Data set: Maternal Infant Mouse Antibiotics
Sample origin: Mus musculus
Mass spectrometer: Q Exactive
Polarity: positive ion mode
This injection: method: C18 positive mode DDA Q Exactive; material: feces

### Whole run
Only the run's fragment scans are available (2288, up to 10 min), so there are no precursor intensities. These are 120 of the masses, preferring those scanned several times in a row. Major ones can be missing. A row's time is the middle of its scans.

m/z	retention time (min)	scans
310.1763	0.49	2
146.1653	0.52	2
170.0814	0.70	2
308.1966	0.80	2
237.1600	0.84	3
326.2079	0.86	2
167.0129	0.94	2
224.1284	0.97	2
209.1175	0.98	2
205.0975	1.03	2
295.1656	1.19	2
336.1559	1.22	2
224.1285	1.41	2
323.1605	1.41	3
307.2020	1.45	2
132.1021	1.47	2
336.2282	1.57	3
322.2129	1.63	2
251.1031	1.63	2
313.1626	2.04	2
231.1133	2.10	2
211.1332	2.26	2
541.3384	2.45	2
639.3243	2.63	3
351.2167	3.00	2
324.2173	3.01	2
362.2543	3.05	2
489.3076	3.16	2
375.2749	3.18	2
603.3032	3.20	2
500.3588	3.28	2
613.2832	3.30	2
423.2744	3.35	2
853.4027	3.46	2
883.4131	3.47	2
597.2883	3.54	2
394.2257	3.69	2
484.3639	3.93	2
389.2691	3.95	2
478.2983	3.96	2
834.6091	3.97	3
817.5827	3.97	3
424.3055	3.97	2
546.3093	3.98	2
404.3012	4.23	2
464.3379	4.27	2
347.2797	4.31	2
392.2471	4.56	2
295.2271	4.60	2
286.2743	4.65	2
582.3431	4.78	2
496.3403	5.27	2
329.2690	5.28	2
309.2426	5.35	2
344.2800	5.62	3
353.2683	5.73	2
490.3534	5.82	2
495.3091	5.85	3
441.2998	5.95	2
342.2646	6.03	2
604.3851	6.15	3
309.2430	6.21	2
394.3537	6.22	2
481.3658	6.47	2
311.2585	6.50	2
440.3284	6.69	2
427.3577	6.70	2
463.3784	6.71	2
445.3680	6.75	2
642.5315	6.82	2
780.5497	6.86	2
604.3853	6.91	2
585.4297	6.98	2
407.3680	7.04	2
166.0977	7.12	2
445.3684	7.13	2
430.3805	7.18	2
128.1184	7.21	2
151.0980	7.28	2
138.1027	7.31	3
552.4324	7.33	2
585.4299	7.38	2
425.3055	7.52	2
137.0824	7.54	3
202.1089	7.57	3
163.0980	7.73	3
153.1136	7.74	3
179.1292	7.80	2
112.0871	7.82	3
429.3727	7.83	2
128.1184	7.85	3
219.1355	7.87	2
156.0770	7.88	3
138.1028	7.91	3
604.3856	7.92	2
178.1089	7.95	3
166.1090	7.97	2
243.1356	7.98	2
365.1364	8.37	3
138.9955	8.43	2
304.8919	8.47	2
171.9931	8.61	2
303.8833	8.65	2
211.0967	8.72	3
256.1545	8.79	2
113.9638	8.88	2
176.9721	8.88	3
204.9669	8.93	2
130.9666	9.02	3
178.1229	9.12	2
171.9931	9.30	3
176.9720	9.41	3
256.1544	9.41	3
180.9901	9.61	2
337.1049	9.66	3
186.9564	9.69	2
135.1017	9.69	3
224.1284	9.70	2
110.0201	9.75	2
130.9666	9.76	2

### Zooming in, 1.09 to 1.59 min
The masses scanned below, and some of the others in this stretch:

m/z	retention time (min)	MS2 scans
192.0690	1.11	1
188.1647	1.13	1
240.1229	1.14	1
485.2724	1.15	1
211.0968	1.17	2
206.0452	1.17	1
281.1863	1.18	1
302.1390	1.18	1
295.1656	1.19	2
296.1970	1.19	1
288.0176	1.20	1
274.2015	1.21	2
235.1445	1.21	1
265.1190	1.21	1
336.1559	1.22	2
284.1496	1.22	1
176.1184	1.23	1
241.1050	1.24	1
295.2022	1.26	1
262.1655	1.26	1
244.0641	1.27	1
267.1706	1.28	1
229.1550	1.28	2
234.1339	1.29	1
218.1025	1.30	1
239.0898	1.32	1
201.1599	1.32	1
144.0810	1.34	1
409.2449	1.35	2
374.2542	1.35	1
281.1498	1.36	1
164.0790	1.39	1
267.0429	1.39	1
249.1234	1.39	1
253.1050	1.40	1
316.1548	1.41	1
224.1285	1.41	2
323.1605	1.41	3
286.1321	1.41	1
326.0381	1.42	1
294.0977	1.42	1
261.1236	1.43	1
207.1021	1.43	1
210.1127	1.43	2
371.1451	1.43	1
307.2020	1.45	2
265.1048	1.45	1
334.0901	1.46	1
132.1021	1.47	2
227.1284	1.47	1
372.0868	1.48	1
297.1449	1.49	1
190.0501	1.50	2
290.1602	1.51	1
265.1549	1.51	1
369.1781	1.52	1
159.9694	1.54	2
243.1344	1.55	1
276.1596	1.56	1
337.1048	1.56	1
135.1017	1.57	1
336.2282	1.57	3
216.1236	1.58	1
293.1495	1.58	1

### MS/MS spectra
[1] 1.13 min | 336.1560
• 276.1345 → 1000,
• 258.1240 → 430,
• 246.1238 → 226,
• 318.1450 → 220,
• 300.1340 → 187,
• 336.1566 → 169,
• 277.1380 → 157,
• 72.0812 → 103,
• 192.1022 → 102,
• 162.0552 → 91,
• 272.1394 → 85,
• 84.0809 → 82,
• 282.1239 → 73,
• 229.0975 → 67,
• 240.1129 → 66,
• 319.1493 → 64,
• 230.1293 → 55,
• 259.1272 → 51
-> The ion is C16H22N3O5+.
Annotated peaks:
336.1566 = C16H22N3O5+ (precursor)
318.1450 = C16H20N3O4+ (H2O lost)
300.1340 = C16H18N3O3+ (2 H2O lost)
282.1239 = C16H16N3O2+ (3 H2O lost)
276.1345 = C14H18N3O3+ (C2H4O2 lost)
272.1394 = C15H18N3O2+ (CH2O2 + H2O lost)
258.1240 = C14H16N3O2+ (C2H6O3 lost)
246.1238 = C13H16N3O2+ (C3H6O3 lost)
240.1129 = C14H14N3O+
230.1293 = C13H16N3O+
229.0975 = C13H13N2O2+
192.1022 = C11H14NO2+
162.0552 = C9H8NO2+
84.0809 = C5H10N+
72.0812 = C4H10N+

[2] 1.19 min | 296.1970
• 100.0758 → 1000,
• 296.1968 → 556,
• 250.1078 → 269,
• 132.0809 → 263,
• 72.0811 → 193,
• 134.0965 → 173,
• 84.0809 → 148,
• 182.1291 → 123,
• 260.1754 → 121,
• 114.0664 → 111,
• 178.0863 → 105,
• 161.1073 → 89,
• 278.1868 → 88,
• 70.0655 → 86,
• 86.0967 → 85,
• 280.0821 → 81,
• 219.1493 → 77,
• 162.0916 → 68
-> Best ion formula, uncertain: C15H26N3O3+. Another ion of the same compound would help confirm this.
Annotated peaks:
296.1968 = C15H26N3O3+ (precursor)
278.1868 = C15H24N3O2+ (H2O lost)
260.1754 = C15H22N3O+ (2 H2O lost)
219.1493 = C13H19N2O+ (C2H7NO2 lost)
182.1291 = C9H16N3O+
178.0863 = C10H12NO2+
162.0916 = C10H12NO+
161.1073 = C10H13N2+
134.0965 = C9H12N+
132.0809 = C9H10N+
114.0664 = C4H8N3O+
100.0758 = C5H10NO+
86.0967 = C5H12N+
84.0809 = C5H10N+
72.0811 = C4H10N+
70.0655 = C4H8N+

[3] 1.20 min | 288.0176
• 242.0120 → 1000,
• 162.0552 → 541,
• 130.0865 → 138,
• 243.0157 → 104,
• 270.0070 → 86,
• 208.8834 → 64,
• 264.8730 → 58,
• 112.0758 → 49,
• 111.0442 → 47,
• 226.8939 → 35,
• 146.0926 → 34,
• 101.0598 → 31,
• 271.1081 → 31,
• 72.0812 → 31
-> Ion C10H10NO7S+, likely [M+H]+ of C10H9NO7S; structure open.
Annotated peaks:
270.0070 = C10H8NO6S+ (H2O lost)
242.0120 = C9H8NO5S+ (CH2O2 lost)
162.0552 = C9H8NO2+
111.0442 = C6H7O2+

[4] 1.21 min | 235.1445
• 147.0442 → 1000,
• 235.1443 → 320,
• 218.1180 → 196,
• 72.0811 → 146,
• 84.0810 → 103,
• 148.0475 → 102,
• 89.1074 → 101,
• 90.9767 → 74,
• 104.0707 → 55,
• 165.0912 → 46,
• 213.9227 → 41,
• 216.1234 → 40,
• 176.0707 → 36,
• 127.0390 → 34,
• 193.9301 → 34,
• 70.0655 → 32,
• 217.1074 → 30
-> Ion C13H19N2O2+, likely [M+H]+ of C13H18N2O2; structure open.
Possible structures for C13H18N2O2 [M+H]+ (probability):
Coumaroyl putrescin, NCCCCNC(=O)C=Cc1ccc(O)cc1 8%
N-(4-aminobutyl)-3-(3-hydroxyphenyl)prop-2-enamide, NCCCCNC(=O)C=Cc1cccc(O)c1 6%
none of these 86%
Annotated peaks:
235.1443 = C13H19N2O2+ (precursor)
218.1180 = C13H16NO2+ (NH3 lost)
165.0912 = C10H13O2+ (C3H6N2 lost)
147.0442 = C9H7O2+ (C4H12N2 lost)
104.0707 = C4H10NO2+
89.1074 = C4H13N2+
84.0810 = C5H10N+
72.0811 = C4H10N+

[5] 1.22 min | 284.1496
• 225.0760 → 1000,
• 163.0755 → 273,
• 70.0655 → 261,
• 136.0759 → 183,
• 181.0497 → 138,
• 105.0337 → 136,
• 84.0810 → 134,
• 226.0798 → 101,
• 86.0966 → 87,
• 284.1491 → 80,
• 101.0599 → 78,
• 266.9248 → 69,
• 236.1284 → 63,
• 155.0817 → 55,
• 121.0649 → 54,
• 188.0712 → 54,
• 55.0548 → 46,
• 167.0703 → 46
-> Ion C14H22NO5+, likely [M]+ of C14H22NO5; structure open.
Possible structures for C14H22NO5 [M]+ (probability):
COc1cc(C(=O)OCC[N+](C)(C)C)cc(OC)c1O (in silico) 21%
none of these 79%
Annotated peaks:
284.1491 = C14H22NO5+ (precursor)
236.1284 = C13H18NO3+ (CH4O2 lost)
225.0760 = C11H13O5+ (C3H9N lost)
188.0712 = C11H10NO2+
181.0497 = C9H9O4+
167.0703 = C9H11O3+
163.0755 = C10H11O2+
136.0759 = C8H10NO+
121.0649 = C8H9O+
105.0337 = C7H5O+
101.0599 = C5H9O2+
86.0966 = C5H12N+
84.0810 = C5H10N+
70.0655 = C4H8N+
55.0548 = C4H7+

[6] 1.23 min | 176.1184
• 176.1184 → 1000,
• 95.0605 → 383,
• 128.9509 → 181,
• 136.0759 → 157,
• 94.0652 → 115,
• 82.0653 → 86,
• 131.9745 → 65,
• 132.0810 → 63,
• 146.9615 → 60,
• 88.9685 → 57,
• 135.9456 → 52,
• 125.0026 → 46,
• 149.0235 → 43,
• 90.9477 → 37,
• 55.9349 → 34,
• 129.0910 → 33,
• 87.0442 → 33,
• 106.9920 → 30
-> Ion C10H14N3+, likely [M+H]+ of C10H13N3; structure open.

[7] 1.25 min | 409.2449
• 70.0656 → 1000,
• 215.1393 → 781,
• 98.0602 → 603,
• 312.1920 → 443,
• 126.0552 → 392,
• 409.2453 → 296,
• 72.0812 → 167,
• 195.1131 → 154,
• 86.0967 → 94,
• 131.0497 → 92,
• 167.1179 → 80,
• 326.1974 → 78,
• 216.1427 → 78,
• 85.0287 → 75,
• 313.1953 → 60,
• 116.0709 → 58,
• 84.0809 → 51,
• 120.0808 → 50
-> Ion C20H33N4O5+, likely [M+H]+ of C20H32N4O5; structure open. Class: Polypeptides.
Possible structures for C20H32N4O5 [M+H]+ (probability):
CC(C)C(NC(=O)C1CCCN1C(=O)C1CCCN1C(=O)C1CCCN1)C(=O)O (in silico) 22%
none of these 78%
Annotated peaks:
409.2453 = C20H33N4O5+ (precursor)
326.1974 = C17H28NO5+ (C3H5N3 lost)
312.1920 = C15H26N3O4+ (C5H7NO lost)
215.1393 = C10H19N2O3+
195.1131 = C10H15N2O2+
167.1179 = C9H15N2O+
131.0497 = C9H7O+
126.0552 = C6H8NO2+
120.0808 = C8H10N+
116.0709 = C5H10NO2+
98.0602 = C5H8NO+
86.0967 = C5H12N+
85.0287 = C4H5O2+
84.0809 = C5H10N+
72.0812 = C4H10N+
70.0656 = C4H8N+

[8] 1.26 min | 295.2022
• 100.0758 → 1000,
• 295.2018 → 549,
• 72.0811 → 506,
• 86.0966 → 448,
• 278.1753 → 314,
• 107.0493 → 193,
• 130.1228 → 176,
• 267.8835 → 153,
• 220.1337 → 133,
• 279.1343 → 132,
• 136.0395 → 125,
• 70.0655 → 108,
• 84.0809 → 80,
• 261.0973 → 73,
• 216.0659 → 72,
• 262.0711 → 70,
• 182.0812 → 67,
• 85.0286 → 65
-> Best ion formula, uncertain: C16H27N2O3+.
Annotated peaks:
295.2018 = C16H27N2O3+ (precursor)
278.1753 = C16H24NO3+ (NH3 lost)
220.1337 = C13H18NO2+ (C3H9NO lost)
182.0812 = C9H12NO3+
136.0395 = C7H6NO2+
130.1228 = C7H16NO+
107.0493 = C7H7O+
100.0758 = C5H10NO+
86.0966 = C5H12N+
85.0286 = C4H5O2+
84.0809 = C5H10N+
72.0811 = C4H10N+
70.0655 = C4H8N+

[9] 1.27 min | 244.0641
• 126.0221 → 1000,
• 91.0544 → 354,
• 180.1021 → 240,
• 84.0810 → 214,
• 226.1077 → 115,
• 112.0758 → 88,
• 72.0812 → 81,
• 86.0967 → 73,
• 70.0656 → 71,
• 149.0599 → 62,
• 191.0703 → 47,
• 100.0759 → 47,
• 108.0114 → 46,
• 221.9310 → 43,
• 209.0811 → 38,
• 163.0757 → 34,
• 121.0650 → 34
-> [M+H]+ of C10H13NO4S; best candidate, uncertain: phenylacetyltaurine, O=C(Cc1ccccc1)NCCS(=O)(=O)O.
Possible structures for C10H13NO4S [M+H]+ (probability):
phenylacetyltaurine, O=C(Cc1ccccc1)NCCS(=O)(=O)O 60%
none of these 40%
Annotated peaks:
180.1021 = C10H14NO2+ (O2S lost)
149.0599 = C9H9O2+ (CH5NO2S lost)
126.0221 = C2H8NO3S+
112.0758 = C6H10NO+
108.0114 = C2H6NO2S+
100.0759 = C5H10NO+
91.0544 = C7H7+
84.0810 = C5H10N+
72.0812 = C4H10N+
70.0656 = C4H8N+

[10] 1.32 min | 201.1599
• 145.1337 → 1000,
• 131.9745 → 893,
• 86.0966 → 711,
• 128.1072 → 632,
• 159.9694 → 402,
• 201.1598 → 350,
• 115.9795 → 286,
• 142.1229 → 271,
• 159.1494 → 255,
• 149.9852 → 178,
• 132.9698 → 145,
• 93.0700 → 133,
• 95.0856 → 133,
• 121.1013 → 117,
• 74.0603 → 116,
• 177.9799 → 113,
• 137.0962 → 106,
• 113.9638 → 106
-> Ion C10H21N2O2+, likely [M+H]+ of C10H20N2O2; structure open.
Possible structures for C10H20N2O2 [M+H]+ (probability):
CCC(=O)NCCCCCNC(C)=O (in silico) 13%
none of these 87%
Annotated peaks:
201.1598 = C10H21N2O2+ (precursor)
159.1494 = C8H19N2O+ (C2H2O lost)
145.1337 = C7H17N2O+ (C3H4O lost)
142.1229 = C8H16NO+ (C2H5NO lost)
137.0962 = C9H13O+
128.1072 = C7H14NO+ (C3H7NO lost)
95.0856 = C7H11+
93.0700 = C7H9+
86.0966 = C5H12N+
74.0603 = C3H8NO+

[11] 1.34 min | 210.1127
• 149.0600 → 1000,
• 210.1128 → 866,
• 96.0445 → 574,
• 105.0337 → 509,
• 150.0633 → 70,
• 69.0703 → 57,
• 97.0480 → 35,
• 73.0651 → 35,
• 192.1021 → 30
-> The ion is C11H16NO3+.
Possible structures for C11H15NO3 [M+H]+ (probability):
N,N-bis(2-hydroxyethyl)benzamide, O=C(c1ccccc1)N(CCO)CCO 22%
none of these 78%
Annotated peaks:
210.1128 = C11H16NO3+ (precursor)
149.0600 = C9H9O2+ (C2H7NO lost)
105.0337 = C7H5O+
96.0445 = C5H6NO+
69.0703 = C5H9+

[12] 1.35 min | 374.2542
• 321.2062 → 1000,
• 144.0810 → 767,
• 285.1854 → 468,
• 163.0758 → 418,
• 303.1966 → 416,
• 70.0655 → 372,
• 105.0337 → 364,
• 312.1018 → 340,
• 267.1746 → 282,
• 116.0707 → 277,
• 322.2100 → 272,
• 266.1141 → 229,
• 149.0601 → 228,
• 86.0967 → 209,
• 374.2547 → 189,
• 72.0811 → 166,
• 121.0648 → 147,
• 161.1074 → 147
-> Ranked ion formulas (unconfirmed): C19H36NO6+ 0.54. If C19H36NO6+: fragments: 321.2062 C19H29O4+, 303.1966 C19H27O3+, 285.1854 C19H25O2+, 163.0758 C10H11O2+, 149.0601 C9H9O2+, 144.0810 C10H10N+, 121.0648 C8H9O+, 116.0707 C5H10NO2+, 105.0337 C7H5O+, 86.0967 C5H12N+, 72.0811 C4H10N+, 70.0655 C4H8N+.

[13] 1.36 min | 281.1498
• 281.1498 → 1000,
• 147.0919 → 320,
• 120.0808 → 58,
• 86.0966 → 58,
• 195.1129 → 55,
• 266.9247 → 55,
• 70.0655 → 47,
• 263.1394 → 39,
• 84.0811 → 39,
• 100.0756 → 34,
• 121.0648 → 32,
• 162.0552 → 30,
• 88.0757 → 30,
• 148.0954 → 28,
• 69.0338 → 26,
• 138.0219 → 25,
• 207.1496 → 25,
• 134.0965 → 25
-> Best ion formula, uncertain: C14H21N2O4+.
Annotated peaks:
281.1498 = C14H21N2O4+ (precursor)
263.1394 = C14H19N2O3+ (H2O lost)
207.1496 = C12H19N2O+ (C2H2O3 lost)
195.1129 = C10H15N2O2+ (C4H6O2 lost)
162.0552 = C9H8NO2+
147.0919 = C9H11N2+
134.0965 = C9H12N+
121.0648 = C8H9O+
120.0808 = C8H10N+
100.0756 = C5H10NO+
88.0757 = C4H10NO+
86.0966 = C5H12N+
84.0811 = C5H10N+
70.0655 = C4H8N+
69.0338 = C4H5O+

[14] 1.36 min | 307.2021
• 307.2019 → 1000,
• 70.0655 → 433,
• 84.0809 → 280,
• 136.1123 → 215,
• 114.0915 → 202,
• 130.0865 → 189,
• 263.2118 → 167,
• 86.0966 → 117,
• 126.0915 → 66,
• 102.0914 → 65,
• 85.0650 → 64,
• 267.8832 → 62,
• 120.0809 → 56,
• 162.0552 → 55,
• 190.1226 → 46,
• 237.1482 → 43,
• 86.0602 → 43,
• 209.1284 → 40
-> Best ion formula, uncertain: C17H27N2O3+.
Possible structures for C17H26N2O3 [M+H]+ (probability):
CC(=O)NC(CCCCNCCCc1ccccc1)C(=O)O (in silico) 12%
6-amino-2-[4-(4-methylphenyl)butanoylamino]hexanoic acid, Cc1ccc(CCCC(=O)NC(CCCCN)C(=O)O)cc1 3%
none of these 85%
Annotated peaks:
307.2019 = C17H27N2O3+ (precursor)
263.2118 = C16H27N2O+ (CO2 lost)
237.1482 = C14H21O3+ (C3H6N2 lost)
209.1284 = C11H17N2O2+ (C6H10O lost)
190.1226 = C12H16NO+
162.0552 = C9H8NO2+
136.1123 = C9H14N+
130.0865 = C6H12NO2+
126.0915 = C7H12NO+
120.0809 = C8H10N+
114.0915 = C6H12NO+
102.0914 = C5H12NO+
86.0966 = C5H12N+
86.0602 = C4H8NO+
85.0650 = C5H9O+
84.0809 = C5H10N+
70.0655 = C4H8N+

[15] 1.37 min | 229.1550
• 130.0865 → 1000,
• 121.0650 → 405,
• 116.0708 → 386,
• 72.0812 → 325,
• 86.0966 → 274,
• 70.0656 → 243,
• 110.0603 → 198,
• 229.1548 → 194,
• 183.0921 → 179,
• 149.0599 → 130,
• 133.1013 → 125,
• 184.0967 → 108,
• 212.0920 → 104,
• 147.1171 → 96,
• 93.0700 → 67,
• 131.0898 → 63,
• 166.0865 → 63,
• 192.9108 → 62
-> Ion C11H21N2O3+, likely [M+H]+ of C11H20N2O3; structure open. A better scan would help confirm this.
Annotated peaks:
229.1548 = C11H21N2O3+ (precursor)
184.0967 = C9H14NO3+ (C2H7N lost)
166.0865 = C9H12NO2+
130.0865 = C6H12NO2+ (C5H9NO lost)
121.0650 = C8H9O+
116.0708 = C5H10NO2+
110.0603 = C6H8NO+
93.0700 = C7H9+
86.0966 = C5H12N+
72.0812 = C4H10N+
70.0656 = C4H8N+

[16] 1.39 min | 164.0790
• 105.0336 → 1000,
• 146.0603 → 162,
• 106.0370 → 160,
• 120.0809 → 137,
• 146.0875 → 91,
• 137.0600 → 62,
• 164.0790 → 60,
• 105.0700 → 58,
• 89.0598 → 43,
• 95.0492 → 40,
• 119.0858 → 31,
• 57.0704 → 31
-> No annotation.

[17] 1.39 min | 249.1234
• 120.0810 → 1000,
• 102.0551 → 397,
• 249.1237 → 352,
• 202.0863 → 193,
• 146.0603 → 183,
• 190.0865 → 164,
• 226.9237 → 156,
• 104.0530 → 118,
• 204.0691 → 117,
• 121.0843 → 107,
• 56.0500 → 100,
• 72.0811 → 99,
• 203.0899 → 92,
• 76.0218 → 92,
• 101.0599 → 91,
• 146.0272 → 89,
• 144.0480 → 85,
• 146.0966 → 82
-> Best ion formula, uncertain: C13H17N2O3+.
Possible structures for C13H16N2O3 [M+H]+ (probability):
NC(Cc1ccccc1)C(=O)N1CCC1C(=O)O 11%
none of these 89%
Annotated peaks:
249.1237 = C13H17N2O3+ (precursor)
202.0863 = C12H12NO2+ (CH5NO lost)
190.0865 = C11H12NO2+ (C2H5NO lost)
146.0966 = C10H12N+
146.0603 = C9H8NO+
120.0810 = C8H10N+
102.0551 = C4H8NO2+
101.0599 = C5H9O2+
72.0811 = C4H10N+
56.0500 = C3H6N+

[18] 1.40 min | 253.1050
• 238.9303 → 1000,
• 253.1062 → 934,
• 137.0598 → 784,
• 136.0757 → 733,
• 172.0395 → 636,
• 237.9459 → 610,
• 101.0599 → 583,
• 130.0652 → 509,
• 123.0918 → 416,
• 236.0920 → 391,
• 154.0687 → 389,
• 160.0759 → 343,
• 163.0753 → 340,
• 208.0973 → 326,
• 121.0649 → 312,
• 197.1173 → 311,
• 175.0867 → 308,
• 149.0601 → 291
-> Low-mass fragments fit 136.0757 C8H10NO+, 130.0652 C9H8N+, 123.0918 C7H11N2+, 101.0599 C5H9O2+.

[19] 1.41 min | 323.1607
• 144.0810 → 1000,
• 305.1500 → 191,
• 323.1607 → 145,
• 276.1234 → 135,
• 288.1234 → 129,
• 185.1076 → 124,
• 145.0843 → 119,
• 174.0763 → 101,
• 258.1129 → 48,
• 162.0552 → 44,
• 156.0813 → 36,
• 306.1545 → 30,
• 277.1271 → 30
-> Ion C16H23N2O5+, likely [M+H]+ of C16H22N2O5; structure open.
Possible structures for C16H22N2O5 [M+H]+ (probability):
OCC1OC(O)C(NCCc2c[nH]c3ccccc23)C(O)C1O (in silico) 7%
NCCc1cn(C2OC(CO)C(O)C(O)C2O)c2ccccc12 6%
OCC1OC(NCCc2c[nH]c3ccccc23)C(O)C(O)C1O (in silico) 3%
none of these 84%
Annotated peaks:
323.1607 = C16H23N2O5+ (precursor)
305.1500 = C16H21N2O4+ (H2O lost)
288.1234 = C16H18NO4+ (H2O + NH3 lost)
276.1234 = C15H18NO4+ (CH5NO lost)
258.1129 = C15H16NO3+
185.1076 = C12H13N2+
174.0763 = C7H12NO4+
162.0552 = C9H8NO2+
144.0810 = C10H10N+

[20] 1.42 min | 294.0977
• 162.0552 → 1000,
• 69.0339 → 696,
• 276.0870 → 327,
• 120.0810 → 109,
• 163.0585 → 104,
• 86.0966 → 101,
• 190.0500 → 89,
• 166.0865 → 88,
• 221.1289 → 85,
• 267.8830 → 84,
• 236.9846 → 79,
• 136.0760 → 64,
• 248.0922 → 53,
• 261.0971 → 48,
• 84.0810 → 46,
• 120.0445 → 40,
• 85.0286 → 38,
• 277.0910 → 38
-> Ion C14H16NO6+, likely [M+H]+ of C14H15NO6; structure open.
Annotated peaks:
276.0870 = C14H14NO5+ (H2O lost)
248.0922 = C13H14NO4+ (CH2O2 lost)
190.0500 = C10H8NO3+
166.0865 = C9H12NO2+
162.0552 = C9H8NO2+
136.0760 = C8H10NO+
120.0810 = C8H10N+
84.0810 = C5H10N+
69.0339 = C4H5O+

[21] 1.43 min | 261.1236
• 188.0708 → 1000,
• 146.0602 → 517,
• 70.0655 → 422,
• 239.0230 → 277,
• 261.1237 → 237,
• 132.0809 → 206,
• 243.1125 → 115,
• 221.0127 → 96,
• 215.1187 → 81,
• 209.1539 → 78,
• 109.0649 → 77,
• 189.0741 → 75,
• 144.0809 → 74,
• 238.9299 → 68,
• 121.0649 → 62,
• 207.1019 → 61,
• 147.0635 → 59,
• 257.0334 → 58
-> The ion is C14H17N2O3+.
Annotated peaks:
261.1237 = C14H17N2O3+ (precursor)
243.1125 = C14H15N2O2+ (H2O lost)
215.1187 = C13H15N2O+ (CH2O2 lost)
207.1019 = C12H15O3+ (C2H2N2 lost)
188.0708 = C11H10NO2+ (C3H7NO lost)
146.0602 = C9H8NO+
144.0809 = C10H10N+
132.0809 = C9H10N+
121.0649 = C8H9O+
109.0649 = C7H9O+
70.0655 = C4H8N+

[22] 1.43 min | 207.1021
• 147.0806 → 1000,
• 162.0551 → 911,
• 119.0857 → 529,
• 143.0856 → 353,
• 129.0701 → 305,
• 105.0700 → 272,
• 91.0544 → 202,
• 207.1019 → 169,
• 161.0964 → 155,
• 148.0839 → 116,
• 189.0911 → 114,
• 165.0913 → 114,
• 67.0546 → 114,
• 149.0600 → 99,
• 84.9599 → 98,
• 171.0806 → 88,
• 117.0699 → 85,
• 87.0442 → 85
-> The ion is C12H15O3+.
Possible structures for C12H14O3 [M+H]+ (probability):
CC(=O)C=CC=CC=CC1CCC(=O)O1 (in silico) 6%
1,5,5a,6,7,8a,9,9a-octahydroazuleno[6,7-b]furan-2,8-dione, O=C1CC2CC3C(=O)CCC3CC=C2O1 6%
none of these 88%
Annotated peaks:
207.1019 = C12H15O3+ (precursor)
189.0911 = C12H13O2+ (H2O lost)
171.0806 = C12H11O+ (2 H2O lost)
165.0913 = C10H13O2+ (C2H2O lost)
161.0964 = C11H13O+ (CH2O2 lost)
149.0600 = C9H9O2+ (C3H6O lost)
147.0806 = C10H11O+ (C2H4O2 lost)
143.0856 = C11H11+ (CH2O2 + H2O lost)
129.0701 = C10H9+ (C2H6O3 lost)
119.0857 = C9H11+ (C3H4O3 lost)
117.0699 = C9H9+ (C3H6O3 lost)
105.0700 = C8H9+
91.0544 = C7H7+
87.0442 = C4H7O2+
67.0546 = C5H7+

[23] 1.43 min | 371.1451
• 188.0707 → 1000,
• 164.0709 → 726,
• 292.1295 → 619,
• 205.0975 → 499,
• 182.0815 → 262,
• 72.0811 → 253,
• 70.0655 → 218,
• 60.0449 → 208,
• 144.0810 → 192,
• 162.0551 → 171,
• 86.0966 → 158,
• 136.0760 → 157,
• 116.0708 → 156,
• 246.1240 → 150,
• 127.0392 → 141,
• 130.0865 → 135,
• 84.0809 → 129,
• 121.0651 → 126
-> The ion is C16H23N2O8+.
Annotated peaks:
205.0975 = C11H13N2O2+
188.0707 = C11H10NO2+
182.0815 = C9H12NO3+
164.0709 = C9H10NO2+
162.0551 = C9H8NO2+
144.0810 = C10H10N+
136.0760 = C8H10NO+
130.0865 = C6H12NO2+
127.0392 = C6H7O3+
121.0651 = C8H9O+
116.0708 = C5H10NO2+
86.0966 = C5H12N+
84.0809 = C5H10N+
72.0811 = C4H10N+
70.0655 = C4H8N+
60.0449 = C2H6NO+

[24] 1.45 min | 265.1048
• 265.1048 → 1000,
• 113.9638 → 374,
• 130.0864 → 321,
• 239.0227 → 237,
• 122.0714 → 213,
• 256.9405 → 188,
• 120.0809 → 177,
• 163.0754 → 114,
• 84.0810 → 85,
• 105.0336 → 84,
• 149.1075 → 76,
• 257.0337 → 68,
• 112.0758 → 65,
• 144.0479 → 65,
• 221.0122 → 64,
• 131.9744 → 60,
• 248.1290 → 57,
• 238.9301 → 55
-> Low-mass fragments fit 149.1075 C9H13N2+, 130.0864 C6H12NO2+, 122.0714 C6H8N3+, 120.0809 C8H10N+, 112.0758 C6H10NO+, 84.0810 C5H10N+.

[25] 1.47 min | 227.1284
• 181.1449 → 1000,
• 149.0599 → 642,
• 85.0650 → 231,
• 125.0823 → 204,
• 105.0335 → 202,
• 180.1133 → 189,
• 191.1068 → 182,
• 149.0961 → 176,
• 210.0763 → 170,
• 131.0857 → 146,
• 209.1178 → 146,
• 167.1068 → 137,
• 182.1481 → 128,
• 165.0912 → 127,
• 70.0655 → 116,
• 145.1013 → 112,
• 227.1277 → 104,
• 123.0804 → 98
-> Neutral losses: H2O to 209.1178, 2 H2O to 191.1068, C2H4O2 to 167.1068. Low-mass fragments fit 167.1068 C10H15O2+, 149.0961 C10H13O+, 125.0823 C5H9N4+, 123.0804 C8H11O+, 85.0650 C5H9O+, 70.0655 C4H8N+.

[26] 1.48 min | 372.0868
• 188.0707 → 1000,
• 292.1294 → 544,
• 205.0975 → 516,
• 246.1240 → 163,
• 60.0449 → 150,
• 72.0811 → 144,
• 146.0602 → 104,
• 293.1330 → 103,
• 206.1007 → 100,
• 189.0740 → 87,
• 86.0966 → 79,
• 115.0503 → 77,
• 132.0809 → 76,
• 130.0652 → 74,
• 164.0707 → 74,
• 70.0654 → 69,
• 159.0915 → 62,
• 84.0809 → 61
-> Ion C14H18N3O7S+, likely [M+H]+ of C14H17N3O7S; structure open. Class: Carboxylic acids and derivatives.
Possible structures for C14H17N3O7S [M+H]+ (probability):
NC(COS(=O)(=O)O)C(=O)NC(Cc1c[nH]c2ccccc12)C(=O)O (in silico) 21%
none of these 79%
Annotated peaks:
292.1294 = C14H18N3O4+ (SO3 lost)
246.1240 = C13H16N3O2+
205.0975 = C11H13N2O2+
188.0707 = C11H10NO2+
164.0707 = C9H10NO2+
159.0915 = C10H11N2+
146.0602 = C9H8NO+
132.0809 = C9H10N+
130.0652 = C9H8N+
115.0503 = C4H7N2O2+
86.0966 = C5H12N+
84.0809 = C5H10N+
72.0811 = C4H10N+
70.0654 = C4H8N+
60.0449 = C2H6NO+

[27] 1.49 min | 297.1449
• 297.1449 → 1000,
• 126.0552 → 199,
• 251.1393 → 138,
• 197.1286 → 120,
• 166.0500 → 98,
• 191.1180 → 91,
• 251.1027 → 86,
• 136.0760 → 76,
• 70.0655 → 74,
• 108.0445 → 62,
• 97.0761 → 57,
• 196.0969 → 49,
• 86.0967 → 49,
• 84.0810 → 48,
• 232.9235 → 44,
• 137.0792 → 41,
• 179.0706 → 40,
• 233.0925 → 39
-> Ion C14H21N2O5+, likely [M+H]+ of C14H20N2O5; structure open.
Annotated peaks:
297.1449 = C14H21N2O5+ (precursor)
251.1393 = C13H19N2O3+ (CH2O2 lost)
251.1027 = C12H15N2O4+ (C2H6O lost)
233.0925 = C12H13N2O3+
197.1286 = C10H17N2O2+
196.0969 = C10H14NO3+
191.1180 = C11H15N2O+
179.0706 = C10H11O3+
166.0500 = C8H8NO3+
136.0760 = C8H10NO+
126.0552 = C6H8NO2+
108.0445 = C6H6NO+
97.0761 = C5H9N2+
86.0967 = C5H12N+
84.0810 = C5H10N+
70.0655 = C4H8N+

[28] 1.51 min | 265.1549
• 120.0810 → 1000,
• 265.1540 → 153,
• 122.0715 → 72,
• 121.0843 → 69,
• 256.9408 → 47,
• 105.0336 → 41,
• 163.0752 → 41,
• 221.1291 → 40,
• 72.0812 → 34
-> C14H20N2O3, [M+H]+: Phenylalanylvaline or an isomer (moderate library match). CC(C)C(NC(=O)C(N)Cc1ccccc1)C(=O)O. Belongs to Organic acids and derivatives > Carboxylic acids and derivatives.
Annotated peaks:
265.1540 = C14H21N2O3+ (precursor)
120.0810 = C8H10N+
72.0812 = C4H10N+

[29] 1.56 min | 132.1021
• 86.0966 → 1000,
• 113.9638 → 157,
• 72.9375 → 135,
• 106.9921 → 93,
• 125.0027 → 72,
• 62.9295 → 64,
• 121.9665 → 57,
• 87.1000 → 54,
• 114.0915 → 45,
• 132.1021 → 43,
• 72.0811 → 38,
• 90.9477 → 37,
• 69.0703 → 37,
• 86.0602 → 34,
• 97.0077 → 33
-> Ion C6H14NO2+, likely [M+H]+ of C6H13NO2; structure open.
Possible structures for C6H13NO2 [M+H]+ (probability):
Leucine, CC(C)CC(N)C(=O)O 14%
Isoleucine, CCC(C)C(N)C(=O)O 12%
Norleucine, CCCCC(N)C(=O)O 5%
none of these 69%
Annotated peaks:
132.1021 = C6H14NO2+ (precursor)
114.0915 = C6H12NO+ (H2O lost)
86.0966 = C5H12N+ (CH2O2 lost)

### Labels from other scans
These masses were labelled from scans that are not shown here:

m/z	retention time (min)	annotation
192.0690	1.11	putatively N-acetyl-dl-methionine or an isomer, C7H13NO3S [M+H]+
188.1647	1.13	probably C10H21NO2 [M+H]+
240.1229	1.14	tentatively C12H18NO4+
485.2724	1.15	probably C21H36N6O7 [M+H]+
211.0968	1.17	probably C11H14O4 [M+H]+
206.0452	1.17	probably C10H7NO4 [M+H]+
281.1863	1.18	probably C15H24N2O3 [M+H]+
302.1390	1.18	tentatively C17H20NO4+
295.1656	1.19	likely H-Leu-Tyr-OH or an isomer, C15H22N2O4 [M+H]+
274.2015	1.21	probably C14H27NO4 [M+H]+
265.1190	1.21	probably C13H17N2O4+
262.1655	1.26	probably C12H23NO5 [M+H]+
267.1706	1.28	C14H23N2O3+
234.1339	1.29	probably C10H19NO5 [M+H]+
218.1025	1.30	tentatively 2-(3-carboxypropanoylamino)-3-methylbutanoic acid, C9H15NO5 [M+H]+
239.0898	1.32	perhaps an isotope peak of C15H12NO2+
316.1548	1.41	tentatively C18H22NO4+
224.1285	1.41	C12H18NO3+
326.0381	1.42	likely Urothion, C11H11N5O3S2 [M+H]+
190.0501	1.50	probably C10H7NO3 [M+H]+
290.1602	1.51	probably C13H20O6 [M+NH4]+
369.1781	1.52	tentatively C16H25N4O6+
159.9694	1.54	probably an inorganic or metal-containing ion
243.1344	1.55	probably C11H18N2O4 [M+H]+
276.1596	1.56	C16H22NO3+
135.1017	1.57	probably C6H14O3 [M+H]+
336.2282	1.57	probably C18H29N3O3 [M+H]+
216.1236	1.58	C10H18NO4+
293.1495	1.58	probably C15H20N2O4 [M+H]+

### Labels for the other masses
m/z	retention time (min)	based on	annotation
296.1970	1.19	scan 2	tentatively C15H26N3O3+
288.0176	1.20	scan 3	probably C10H9NO7S [M+H]+
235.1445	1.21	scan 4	probably C13H18N2O2 [M+H]+
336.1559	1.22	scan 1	C16H22N3O5+
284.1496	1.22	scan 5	probably C14H22NO5 [M]+
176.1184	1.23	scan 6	probably C10H13N3 [M+H]+
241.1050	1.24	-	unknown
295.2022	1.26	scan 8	tentatively C16H27N2O3+
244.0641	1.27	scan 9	tentatively phenylacetyltaurine, C10H13NO4S [M+H]+
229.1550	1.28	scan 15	probably C11H20N2O3 [M+H]+
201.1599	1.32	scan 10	probably C10H20N2O2 [M+H]+
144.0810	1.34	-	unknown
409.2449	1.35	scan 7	probably C20H32N4O5 [M+H]+
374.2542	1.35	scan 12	unknown
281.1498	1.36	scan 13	tentatively C14H21N2O4+
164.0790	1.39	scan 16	unknown
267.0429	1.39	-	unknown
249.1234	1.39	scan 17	tentatively C13H17N2O3+
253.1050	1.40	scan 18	unknown
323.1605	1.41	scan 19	probably C16H22N2O5 [M+H]+
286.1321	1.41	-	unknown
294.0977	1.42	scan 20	probably C14H15NO6 [M+H]+
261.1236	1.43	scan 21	C14H17N2O3+
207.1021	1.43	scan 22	C12H15O3+
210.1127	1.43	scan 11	C11H16NO3+
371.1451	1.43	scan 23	C16H23N2O8+
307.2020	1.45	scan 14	tentatively C17H27N2O3+
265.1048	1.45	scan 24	unknown
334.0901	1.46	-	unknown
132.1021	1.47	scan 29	probably C6H13NO2 [M+H]+
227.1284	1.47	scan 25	unknown
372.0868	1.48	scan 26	probably C14H17N3O7S [M+H]+
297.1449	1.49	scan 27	probably C14H20N2O5 [M+H]+
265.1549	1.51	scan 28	tentatively Phenylalanylvaline or an isomer, C14H20N2O3 [M+H]+
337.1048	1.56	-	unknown